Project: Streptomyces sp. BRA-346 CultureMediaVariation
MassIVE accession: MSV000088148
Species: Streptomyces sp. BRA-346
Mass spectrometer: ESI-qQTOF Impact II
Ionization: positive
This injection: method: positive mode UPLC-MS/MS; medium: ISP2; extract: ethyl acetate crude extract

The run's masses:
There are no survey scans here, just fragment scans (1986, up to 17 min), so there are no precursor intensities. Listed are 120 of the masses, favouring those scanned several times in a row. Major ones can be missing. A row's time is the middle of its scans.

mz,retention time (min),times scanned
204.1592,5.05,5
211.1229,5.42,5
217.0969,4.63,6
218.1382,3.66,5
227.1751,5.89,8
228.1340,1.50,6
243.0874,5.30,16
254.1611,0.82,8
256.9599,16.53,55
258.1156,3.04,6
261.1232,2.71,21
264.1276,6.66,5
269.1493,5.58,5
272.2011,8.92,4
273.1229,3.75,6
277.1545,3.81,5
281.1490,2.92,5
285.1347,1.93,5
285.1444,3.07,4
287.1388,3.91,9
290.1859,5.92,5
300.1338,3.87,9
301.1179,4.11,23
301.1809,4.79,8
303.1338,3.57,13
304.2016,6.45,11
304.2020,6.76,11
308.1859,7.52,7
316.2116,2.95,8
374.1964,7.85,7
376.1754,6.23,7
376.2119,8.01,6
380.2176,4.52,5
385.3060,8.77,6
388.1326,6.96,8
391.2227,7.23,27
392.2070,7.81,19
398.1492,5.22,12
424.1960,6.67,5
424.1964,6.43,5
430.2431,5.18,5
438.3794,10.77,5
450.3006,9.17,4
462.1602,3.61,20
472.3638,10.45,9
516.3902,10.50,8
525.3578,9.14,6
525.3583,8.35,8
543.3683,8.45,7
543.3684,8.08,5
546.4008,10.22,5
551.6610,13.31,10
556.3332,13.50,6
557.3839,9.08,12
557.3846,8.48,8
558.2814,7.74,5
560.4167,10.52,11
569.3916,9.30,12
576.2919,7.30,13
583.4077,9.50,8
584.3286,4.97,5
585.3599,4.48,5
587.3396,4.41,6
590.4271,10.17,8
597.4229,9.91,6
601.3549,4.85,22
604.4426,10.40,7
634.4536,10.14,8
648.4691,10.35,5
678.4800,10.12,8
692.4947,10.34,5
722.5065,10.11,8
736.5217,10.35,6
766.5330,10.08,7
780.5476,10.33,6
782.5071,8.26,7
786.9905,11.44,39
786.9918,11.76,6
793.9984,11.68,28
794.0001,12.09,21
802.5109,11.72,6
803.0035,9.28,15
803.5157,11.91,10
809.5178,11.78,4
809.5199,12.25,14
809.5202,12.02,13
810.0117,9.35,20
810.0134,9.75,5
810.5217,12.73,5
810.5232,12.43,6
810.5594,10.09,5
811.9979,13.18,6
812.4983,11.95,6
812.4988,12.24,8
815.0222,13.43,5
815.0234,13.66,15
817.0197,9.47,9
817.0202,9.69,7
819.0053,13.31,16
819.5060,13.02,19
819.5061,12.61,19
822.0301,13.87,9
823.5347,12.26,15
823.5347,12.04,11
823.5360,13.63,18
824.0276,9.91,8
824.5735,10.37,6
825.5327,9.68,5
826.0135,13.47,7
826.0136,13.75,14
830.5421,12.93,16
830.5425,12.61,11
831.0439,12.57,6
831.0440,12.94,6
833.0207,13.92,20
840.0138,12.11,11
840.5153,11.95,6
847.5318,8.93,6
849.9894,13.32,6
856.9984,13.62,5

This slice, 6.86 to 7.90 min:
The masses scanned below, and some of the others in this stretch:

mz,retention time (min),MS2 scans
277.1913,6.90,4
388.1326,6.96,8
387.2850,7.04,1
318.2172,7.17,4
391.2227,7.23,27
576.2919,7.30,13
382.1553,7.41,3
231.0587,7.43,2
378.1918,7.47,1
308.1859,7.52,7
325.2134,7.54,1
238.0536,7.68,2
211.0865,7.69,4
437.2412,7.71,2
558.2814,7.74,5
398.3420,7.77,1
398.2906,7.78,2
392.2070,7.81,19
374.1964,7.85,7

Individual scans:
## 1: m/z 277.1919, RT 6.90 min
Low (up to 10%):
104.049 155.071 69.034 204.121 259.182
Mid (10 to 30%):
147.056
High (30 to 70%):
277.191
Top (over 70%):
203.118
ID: Ion C16H25N2O2+, likely [M+H]+ of C16H24N2O2; structure open.
Structure candidates for C16H24N2O2 [M+H]+, most likely first:
CCCCN(CCCC)C(=N)c1ccccc1C(=O)O (in silico) 0.14
CCCCN(C=Nc1ccccc1C(=O)O)CCCC (in silico) 0.05
3,3-dibutoxyisoindol-1-amine, CCCCOC1(OCCCC)N=C(N)c2ccccc21 0.04
something else 0.77
Assigned peaks:
69.034 C4H5O+
104.049 C7H6N+
147.056 C8H7N2O+
203.118 C12H15N2O+ (loss of C4H10O)
259.182 C16H23N2O+ (loss of H2O)
277.191 C16H25N2O2+ precursor

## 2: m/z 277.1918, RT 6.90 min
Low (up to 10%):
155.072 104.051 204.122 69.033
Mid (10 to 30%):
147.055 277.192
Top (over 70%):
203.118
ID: Ion C16H25N2O2+, likely [M+H]+ of C16H24N2O2; structure open.
Structure candidates for C16H24N2O2 [M+H]+, most likely first:
CCCCN(CCCC)C(=N)c1ccccc1C(=O)O (in silico) 0.14
CCCCN(C=Nc1ccccc1C(=O)O)CCCC (in silico) 0.05
3,3-dibutoxyisoindol-1-amine, CCCCOC1(OCCCC)N=C(N)c2ccccc21 0.04
something else 0.77
Assigned peaks:
69.033 C4H5O+
147.055 C8H7N2O+
203.118 C12H15N2O+ (loss of C4H10O)
277.192 C16H25N2O2+ precursor

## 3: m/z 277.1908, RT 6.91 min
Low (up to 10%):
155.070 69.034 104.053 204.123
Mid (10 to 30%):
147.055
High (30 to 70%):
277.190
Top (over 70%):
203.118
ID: Ion C16H25N2O2+, likely [M+H]+ of C16H24N2O2; structure open.
Structure candidates for C16H24N2O2 [M+H]+, most likely first:
CCCCN(CCCC)C(=N)c1ccccc1C(=O)O (in silico) 0.14
CCCCN(C=Nc1ccccc1C(=O)O)CCCC (in silico) 0.05
3,3-dibutoxyisoindol-1-amine, CCCCOC1(OCCCC)N=C(N)c2ccccc21 0.04
something else 0.77
Assigned peaks:
69.034 C4H5O+
147.055 C8H7N2O+
203.118 C12H15N2O+ (loss of C4H10O)
277.190 C16H25N2O2+ precursor

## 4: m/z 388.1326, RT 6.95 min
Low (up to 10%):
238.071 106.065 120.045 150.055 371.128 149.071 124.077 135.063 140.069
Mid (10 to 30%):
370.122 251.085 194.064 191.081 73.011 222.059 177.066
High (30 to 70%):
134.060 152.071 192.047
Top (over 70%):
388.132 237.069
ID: Ion C19H22N3O4S+, likely [M+H]+ of C19H21N3O4S; structure open.
Assigned peaks:
73.011 C3H5S+
106.065 C7H8N+
120.045 C7H6NO+
124.077 C7H10NO+
134.060 C8H8NO+
149.071 C8H9N2O+
150.055 C8H8NO2+
152.071 C8H10NO2+
177.066 C9H9N2O2+
191.081 C10H11N2O2+
192.047 C10H10NOS+
194.064 C10H12NOS+
222.059 C11H12NO2S+
237.069 C11H13N2O2S+
251.085 C12H15N2O2S+
370.122 C19H20N3O3S+ (loss of H2O)
388.132 C19H22N3O4S+ precursor

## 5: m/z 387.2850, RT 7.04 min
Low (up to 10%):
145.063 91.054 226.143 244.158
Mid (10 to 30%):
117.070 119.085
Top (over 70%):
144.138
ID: Ranked ion formulas (unconfirmed): C20H39N2O5+ 0.69. Top candidate: [M+H]+ of C20H38N2O5. Under C20H39N2O5+: peaks explained: 226.143 C12H20NO3+, 144.138 C8H18NO+, 119.085 C9H11+, 117.070 C9H9+, 91.054 C7H7+.

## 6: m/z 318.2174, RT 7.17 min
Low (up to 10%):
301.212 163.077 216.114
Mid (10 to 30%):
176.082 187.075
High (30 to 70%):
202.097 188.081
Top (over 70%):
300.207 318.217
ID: Ion C18H28N3O2+, likely [M+H]+ of C18H27N3O2; structure open.
Assigned peaks:
176.082 C9H10N3O+
187.075 C12H11O2+
188.081 C10H10N3O+
202.097 C11H12N3O+
300.207 C18H26N3O+ (loss of H2O)
318.217 C18H28N3O2+ precursor

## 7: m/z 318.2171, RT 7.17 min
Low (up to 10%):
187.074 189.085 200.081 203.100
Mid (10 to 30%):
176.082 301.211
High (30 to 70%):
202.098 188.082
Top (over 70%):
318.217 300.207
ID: Ion C18H28N3O2+, likely [M+H]+ of C18H27N3O2; structure open.
Assigned peaks:
176.082 C9H10N3O+
188.082 C10H10N3O+
202.098 C11H12N3O+
300.207 C18H26N3O+ (loss of H2O)
318.217 C18H28N3O2+ precursor

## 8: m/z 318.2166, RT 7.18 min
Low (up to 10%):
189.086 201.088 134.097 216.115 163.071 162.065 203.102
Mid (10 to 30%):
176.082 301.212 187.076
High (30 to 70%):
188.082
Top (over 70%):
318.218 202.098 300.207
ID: Ion C18H28N3O2+, likely [M+H]+ of C18H27N3O2; structure open.
Assigned peaks:
134.097 C9H12N+
162.065 C8H8N3O+
176.082 C9H10N3O+
187.076 C12H11O2+
188.082 C10H10N3O+
202.098 C11H12N3O+
300.207 C18H26N3O+ (loss of H2O)
318.218 C18H28N3O2+ precursor

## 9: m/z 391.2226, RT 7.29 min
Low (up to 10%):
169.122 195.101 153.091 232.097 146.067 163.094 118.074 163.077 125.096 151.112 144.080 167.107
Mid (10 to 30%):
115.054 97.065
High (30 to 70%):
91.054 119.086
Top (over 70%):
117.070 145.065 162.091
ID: Tentative composition C21H31N2O5+.
Assigned peaks:
91.054 C7H7+
97.065 C6H9O+
115.054 C9H7+
117.070 C9H9+
119.086 C9H11+
125.096 C8H13O+
144.080 C10H10N+
145.065 C10H9O+
151.112 C10H15O+
153.091 C9H13O2+
162.091 C10H12NO+
167.107 C10H15O2+
169.122 C10H17O2+
195.101 C11H15O3+
232.097 C13H14NO3+

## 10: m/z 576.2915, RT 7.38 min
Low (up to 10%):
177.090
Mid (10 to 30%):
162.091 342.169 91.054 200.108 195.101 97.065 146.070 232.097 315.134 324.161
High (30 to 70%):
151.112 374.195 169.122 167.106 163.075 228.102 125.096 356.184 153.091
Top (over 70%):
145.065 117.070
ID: Tentative composition C29H42N3O9+.
Assigned peaks:
91.054 C7H7+
97.065 C6H9O+
117.070 C9H9+
125.096 C8H13O+
145.065 C10H9O+
151.112 C10H15O+
153.091 C9H13O2+
162.091 C10H12NO+
163.075 C10H11O2+
167.106 C10H15O2+
169.122 C10H17O2+
195.101 C11H15O3+
200.108 C13H14NO+
228.102 C14H14NO2+
232.097 C13H14NO3+
315.134 C17H19N2O4+
324.161 C20H22NO3+
342.169 C20H24NO4+
374.195 C21H28NO5+

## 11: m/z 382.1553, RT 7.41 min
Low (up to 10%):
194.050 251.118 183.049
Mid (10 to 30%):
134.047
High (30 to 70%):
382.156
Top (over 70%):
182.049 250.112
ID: [M+H]+ of C16H23N5O4S, probably CSc1nc(NCC=C(C)C)c2ncn(C3OC(CO)C(O)C3O)c2n1. Likely class: Purine nucleosides.
Structure candidates for C16H23N5O4S [M+H]+, most likely first:
CSc1nc(NCC=C(C)C)c2ncn(C3OC(CO)C(O)C3O)c2n1 0.78
something else 0.22
Assigned peaks:
134.047 C5H4N5+
182.049 C6H8N5S+
194.050 C7H8N5S+
250.112 C11H16N5S+ (*n1cnc2c(NCC=C(C)C)nc(SC)nc21)
382.156 C16H24N5O4S+ precursor

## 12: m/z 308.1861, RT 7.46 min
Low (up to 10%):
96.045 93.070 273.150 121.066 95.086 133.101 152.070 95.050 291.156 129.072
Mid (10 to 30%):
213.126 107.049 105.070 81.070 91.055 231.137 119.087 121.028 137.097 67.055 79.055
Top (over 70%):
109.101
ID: The ion is C17H26NO4+.
Assigned peaks:
79.055 C6H7+
81.070 C6H9+
91.055 C7H7+
93.070 C7H9+
95.050 C6H7O+
95.086 C7H11+
96.045 C5H6NO+
105.070 C8H9+
107.049 C7H7O+
109.101 C8H13+
121.028 C7H5O2+
121.066 C8H9O+
133.101 C10H13+
137.097 C9H13O+
213.126 C15H17O+
231.137 C15H19O2+ (loss of C2H7NO2)
273.150 C17H21O3+ (loss of H2O + NH3)

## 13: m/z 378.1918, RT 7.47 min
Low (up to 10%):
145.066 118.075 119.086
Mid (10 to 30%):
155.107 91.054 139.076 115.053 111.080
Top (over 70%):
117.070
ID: Ranked ion formulas (unconfirmed): C20H28NO6+ 0.76. Under C20H28NO6+: fragment formulas: 155.107 C9H15O2+, 145.066 C10H9O+, 139.076 C8H11O2+, 119.086 C9H11+, 117.070 C9H9+, 115.053 C9H7+, 111.080 C7H11O+, 91.054 C7H7+.

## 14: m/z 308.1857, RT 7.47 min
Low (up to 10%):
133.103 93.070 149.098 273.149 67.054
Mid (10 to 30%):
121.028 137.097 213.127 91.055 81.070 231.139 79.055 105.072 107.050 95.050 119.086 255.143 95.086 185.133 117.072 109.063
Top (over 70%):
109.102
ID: The ion is C17H26NO4+.
Assigned peaks:
67.054 C5H7+
79.055 C6H7+
81.070 C6H9+
91.055 C7H7+
93.070 C7H9+
95.050 C6H7O+
95.086 C7H11+
107.050 C7H7O+
109.102 C8H13+
119.086 C9H11+
121.028 C7H5O2+
137.097 C9H13O+
185.133 C14H17+
213.127 C15H17O+
231.139 C15H19O2+ (loss of C2H7NO2)
273.149 C17H21O3+ (loss of H2O + NH3)

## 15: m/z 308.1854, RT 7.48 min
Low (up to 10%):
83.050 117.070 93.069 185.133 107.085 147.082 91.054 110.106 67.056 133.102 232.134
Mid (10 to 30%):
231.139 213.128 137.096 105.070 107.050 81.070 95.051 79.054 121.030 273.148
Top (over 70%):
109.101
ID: The ion is C17H26NO4+.
Assigned peaks:
79.054 C6H7+
81.070 C6H9+
83.050 C5H7O+
91.054 C7H7+
93.069 C7H9+
105.070 C8H9+
107.085 C8H11+
109.101 C8H13+
117.070 C9H9+
133.102 C10H13+
137.096 C9H13O+
185.133 C14H17+
213.128 C15H17O+
231.139 C15H19O2+ (loss of C2H7NO2)
232.134 C14H18NO2+ (loss of C3H8O2)
273.148 C17H21O3+ (loss of H2O + NH3)

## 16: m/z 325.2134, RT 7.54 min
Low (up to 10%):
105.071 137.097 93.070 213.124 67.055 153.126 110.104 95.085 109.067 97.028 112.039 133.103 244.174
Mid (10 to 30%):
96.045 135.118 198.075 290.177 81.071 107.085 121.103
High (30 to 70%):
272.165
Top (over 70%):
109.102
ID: Ranked ion formulas (unconfirmed): C17H29N2O4+ 0.14. Mass differences fit H2O + NH3 to 290.177. By mass alone: 135.118 C10H15+, 112.039 C5H6NO2+, 109.102 C8H13+, 107.085 C8H11+, 105.071 C8H9+, 96.045 C5H6NO+, 95.085 C7H11+, 93.070 C7H9+, 67.055 C5H7+.

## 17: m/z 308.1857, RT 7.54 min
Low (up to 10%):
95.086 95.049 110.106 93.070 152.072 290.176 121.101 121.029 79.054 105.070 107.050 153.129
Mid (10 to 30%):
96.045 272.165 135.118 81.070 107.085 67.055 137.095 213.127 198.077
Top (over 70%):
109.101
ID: Ion C17H26NO4+, likely [M+H]+ of C17H25NO4; structure open.
Structure candidates for C17H25NO4 [M+H]+, most likely first:
9-Methylstreptimidone, CC=CC(C)=CC(C)C(=O)CC(O)CC1CC(=O)NC(=O)C1 0.35
C=CC(C)=CC(C)C(=O)C(C)C(O)CC1CC(=O)NC(=O)C1 0.20
Antibiotic S 632-C, CC=CC(C)=CC(C)C(=O)CC1CC(CC(N)=O)CC(=O)O1 0.04
something else 0.41
Assigned peaks:
67.055 C5H7+
79.054 C6H7+
81.070 C6H9+
93.070 C7H9+
95.049 C6H7O+
95.086 C7H11+
96.045 C5H6NO+
105.070 C8H9+
107.050 C7H7O+
107.085 C8H11+
109.101 C8H13+
121.029 C7H5O2+
121.101 C9H13+
135.118 C10H15+
137.095 C9H13O+
152.072 C8H10NO2+
198.077 C9H12NO4+
213.127 C15H17O+
272.165 C17H22NO2+ (loss of 2 H2O)
290.176 C17H24NO3+ (loss of H2O)

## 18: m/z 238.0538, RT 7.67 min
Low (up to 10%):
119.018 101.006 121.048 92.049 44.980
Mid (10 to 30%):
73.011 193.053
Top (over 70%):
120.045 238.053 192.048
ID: Ion C11H12NO3S+, likely [M+H]+ of C11H11NO3S; structure open. Likely class: Carboxylic acids and derivatives.
Structure candidates for C11H11NO3S [M+H]+, most likely first:
4-Methylaeruginoic acid, CC1(C(=O)O)CSC(c2ccccc2O)=N1 0.46
something else 0.54
Assigned peaks:
44.980 CHS+
73.011 C3H5S+
92.049 C6H6N+
101.006 C4H5OS+
120.045 C7H6NO+
192.048 C10H10NOS+ (loss of CH2O2)
238.053 C11H12NO3S+ precursor

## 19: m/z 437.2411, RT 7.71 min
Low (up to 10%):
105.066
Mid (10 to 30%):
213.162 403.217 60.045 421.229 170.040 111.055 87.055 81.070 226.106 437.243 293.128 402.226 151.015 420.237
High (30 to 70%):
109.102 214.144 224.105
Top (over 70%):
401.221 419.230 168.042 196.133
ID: Ranked ion formulas (unconfirmed): C24H34N2NaO4+ 0.16. Mass differences fit H2O to 419.230, 2 H2O to 401.221. By mass alone: 111.055 C5H7N2O+, 109.102 C8H13+, 87.055 C3H7N2O+, 81.070 C6H9+, 60.045 C2H6NO+.

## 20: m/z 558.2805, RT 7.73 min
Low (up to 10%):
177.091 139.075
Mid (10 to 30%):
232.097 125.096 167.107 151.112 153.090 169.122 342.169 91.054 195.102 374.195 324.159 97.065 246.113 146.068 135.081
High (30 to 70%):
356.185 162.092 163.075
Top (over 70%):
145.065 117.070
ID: Ranked ion formulas (unconfirmed): C27H45NO9P+ 0.11. By mass alone: 151.112 C10H15O+, 135.081 C9H11O+, 117.070 C9H9+, 97.065 C6H9O+, 91.054 C7H7+.

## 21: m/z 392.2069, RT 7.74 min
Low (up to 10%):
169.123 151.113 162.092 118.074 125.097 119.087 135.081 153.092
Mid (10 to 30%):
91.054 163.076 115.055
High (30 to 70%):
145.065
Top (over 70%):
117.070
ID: Tentative composition C21H30NO6+.
Assigned peaks:
91.054 C7H7+
115.055 C9H7+
117.070 C9H9+
119.087 C9H11+
125.097 C8H13O+
135.081 C9H11O+
145.065 C10H9O+
151.113 C10H15O+
153.092 C9H13O2+
163.076 C10H11O2+
169.123 C10H17O2+

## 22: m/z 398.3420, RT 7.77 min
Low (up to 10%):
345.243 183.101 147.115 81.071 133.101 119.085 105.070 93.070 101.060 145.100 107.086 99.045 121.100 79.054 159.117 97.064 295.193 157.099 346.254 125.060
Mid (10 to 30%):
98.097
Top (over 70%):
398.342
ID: Tentatively Solanidine, CC1CCC2C(C)C3C(CC4C5CC=C6CC(O)CCC6(C)C5CCC43C)N2C1 or a related isomer (C27H43NO, [M+H]+). Likely class: Steroids and steroid derivatives.
Structure candidates, most likely first:
Solanidine, CC1CCC2C(C)C3C(CC4C5CC=C6CC(O)CCC6(C)C5CCC43C)N2C1 as [M+H]+ 0.36
CC1CCC2C(C)C3C(CC4C5CCC6=CC(O)CCC6(C)C5CCC43C)N2C1 as [M+H]+ 0.24
Teinemine, CC1CCC(C(C)C2C(O)CC3C4CC=C5CC(O)CCC5(C)C4CCC32C)NC1 as [M+H-H2O]+ 0.09
something else 0.31
Assigned peaks:
79.054 C6H7+
81.071 C6H9+
93.070 C7H9+
97.064 C6H9O+
98.097 C6H12N+
105.070 C8H9+
107.086 C8H11+
119.085 C9H11+
121.100 C9H13+
133.101 C10H13+
145.100 C11H13+
159.117 C12H15+
398.342 C27H44NO+ precursor

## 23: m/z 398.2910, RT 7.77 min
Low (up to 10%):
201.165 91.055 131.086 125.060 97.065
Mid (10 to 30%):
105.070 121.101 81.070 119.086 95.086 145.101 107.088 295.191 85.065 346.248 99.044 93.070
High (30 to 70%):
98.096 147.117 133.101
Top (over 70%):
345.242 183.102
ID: The ion is C22H40NO5+.
Assigned peaks:
81.070 C6H9+
85.065 C5H9O+
93.070 C7H9+
95.086 C7H11+
97.065 C6H9O+
99.044 C5H7O2+
105.070 C8H9+
119.086 C9H11+
121.101 C9H13+
125.060 C7H9O2+
131.086 C10H11+
133.101 C10H13+
145.101 C11H13+
147.117 C11H15+
183.102 C10H15O3+
201.165 C15H21+
295.191 C17H27O4+
345.242 C22H33O3+ (loss of 2 H2O + NH3)

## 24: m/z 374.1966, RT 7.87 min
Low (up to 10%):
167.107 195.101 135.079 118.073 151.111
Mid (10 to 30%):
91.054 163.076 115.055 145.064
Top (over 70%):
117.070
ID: Tentative composition C21H28NO5+.
Assigned peaks:
91.054 C7H7+
115.055 C9H7+
117.070 C9H9+
135.079 C9H11O+
145.064 C10H9O+
151.111 C10H15O+
163.076 C10H11O2+
167.107 C10H15O2+
195.101 C11H15O3+

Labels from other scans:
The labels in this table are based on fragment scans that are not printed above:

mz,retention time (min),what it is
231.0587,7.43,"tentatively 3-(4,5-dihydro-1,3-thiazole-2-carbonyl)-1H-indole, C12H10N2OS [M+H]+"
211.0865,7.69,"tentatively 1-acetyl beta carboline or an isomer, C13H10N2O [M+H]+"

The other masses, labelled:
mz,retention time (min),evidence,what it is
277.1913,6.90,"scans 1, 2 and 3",probably C16H24N2O2 [M+H]+
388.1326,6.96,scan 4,probably C19H21N3O4S [M+H]+
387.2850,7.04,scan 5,not assigned
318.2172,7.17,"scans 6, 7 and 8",probably C18H27N3O2 [M+H]+
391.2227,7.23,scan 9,tentatively C21H31N2O5+
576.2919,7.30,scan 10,tentatively C29H42N3O9+
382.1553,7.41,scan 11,"likely CSc1nc(NCC=C(C)C)c2ncn(C3OC(CO)C(O)C3O)c2n1, C16H23N5O4S [M+H]+"
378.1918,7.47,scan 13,not assigned
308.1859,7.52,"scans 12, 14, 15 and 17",probably C17H25NO4 [M+H]+
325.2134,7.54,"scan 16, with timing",probably [M+NH4]+ of the molecule that gives 308.1859 (C17H25NO4)
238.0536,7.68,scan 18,probably C11H11NO3S [M+H]+
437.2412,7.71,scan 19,not assigned
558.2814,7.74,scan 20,not assigned
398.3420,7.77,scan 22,"tentatively Solanidine or an isomer, C27H43NO [M+H]+"
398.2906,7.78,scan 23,C22H40NO5+
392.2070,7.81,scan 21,tentatively C21H30NO6+
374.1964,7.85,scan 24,tentatively C21H28NO5+

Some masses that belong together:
- At 7.52 min, 2 masses probably come from one molecule, C17H25NO4: 308.1859 [M+H]+ and 325.2134 [M+NH4]+.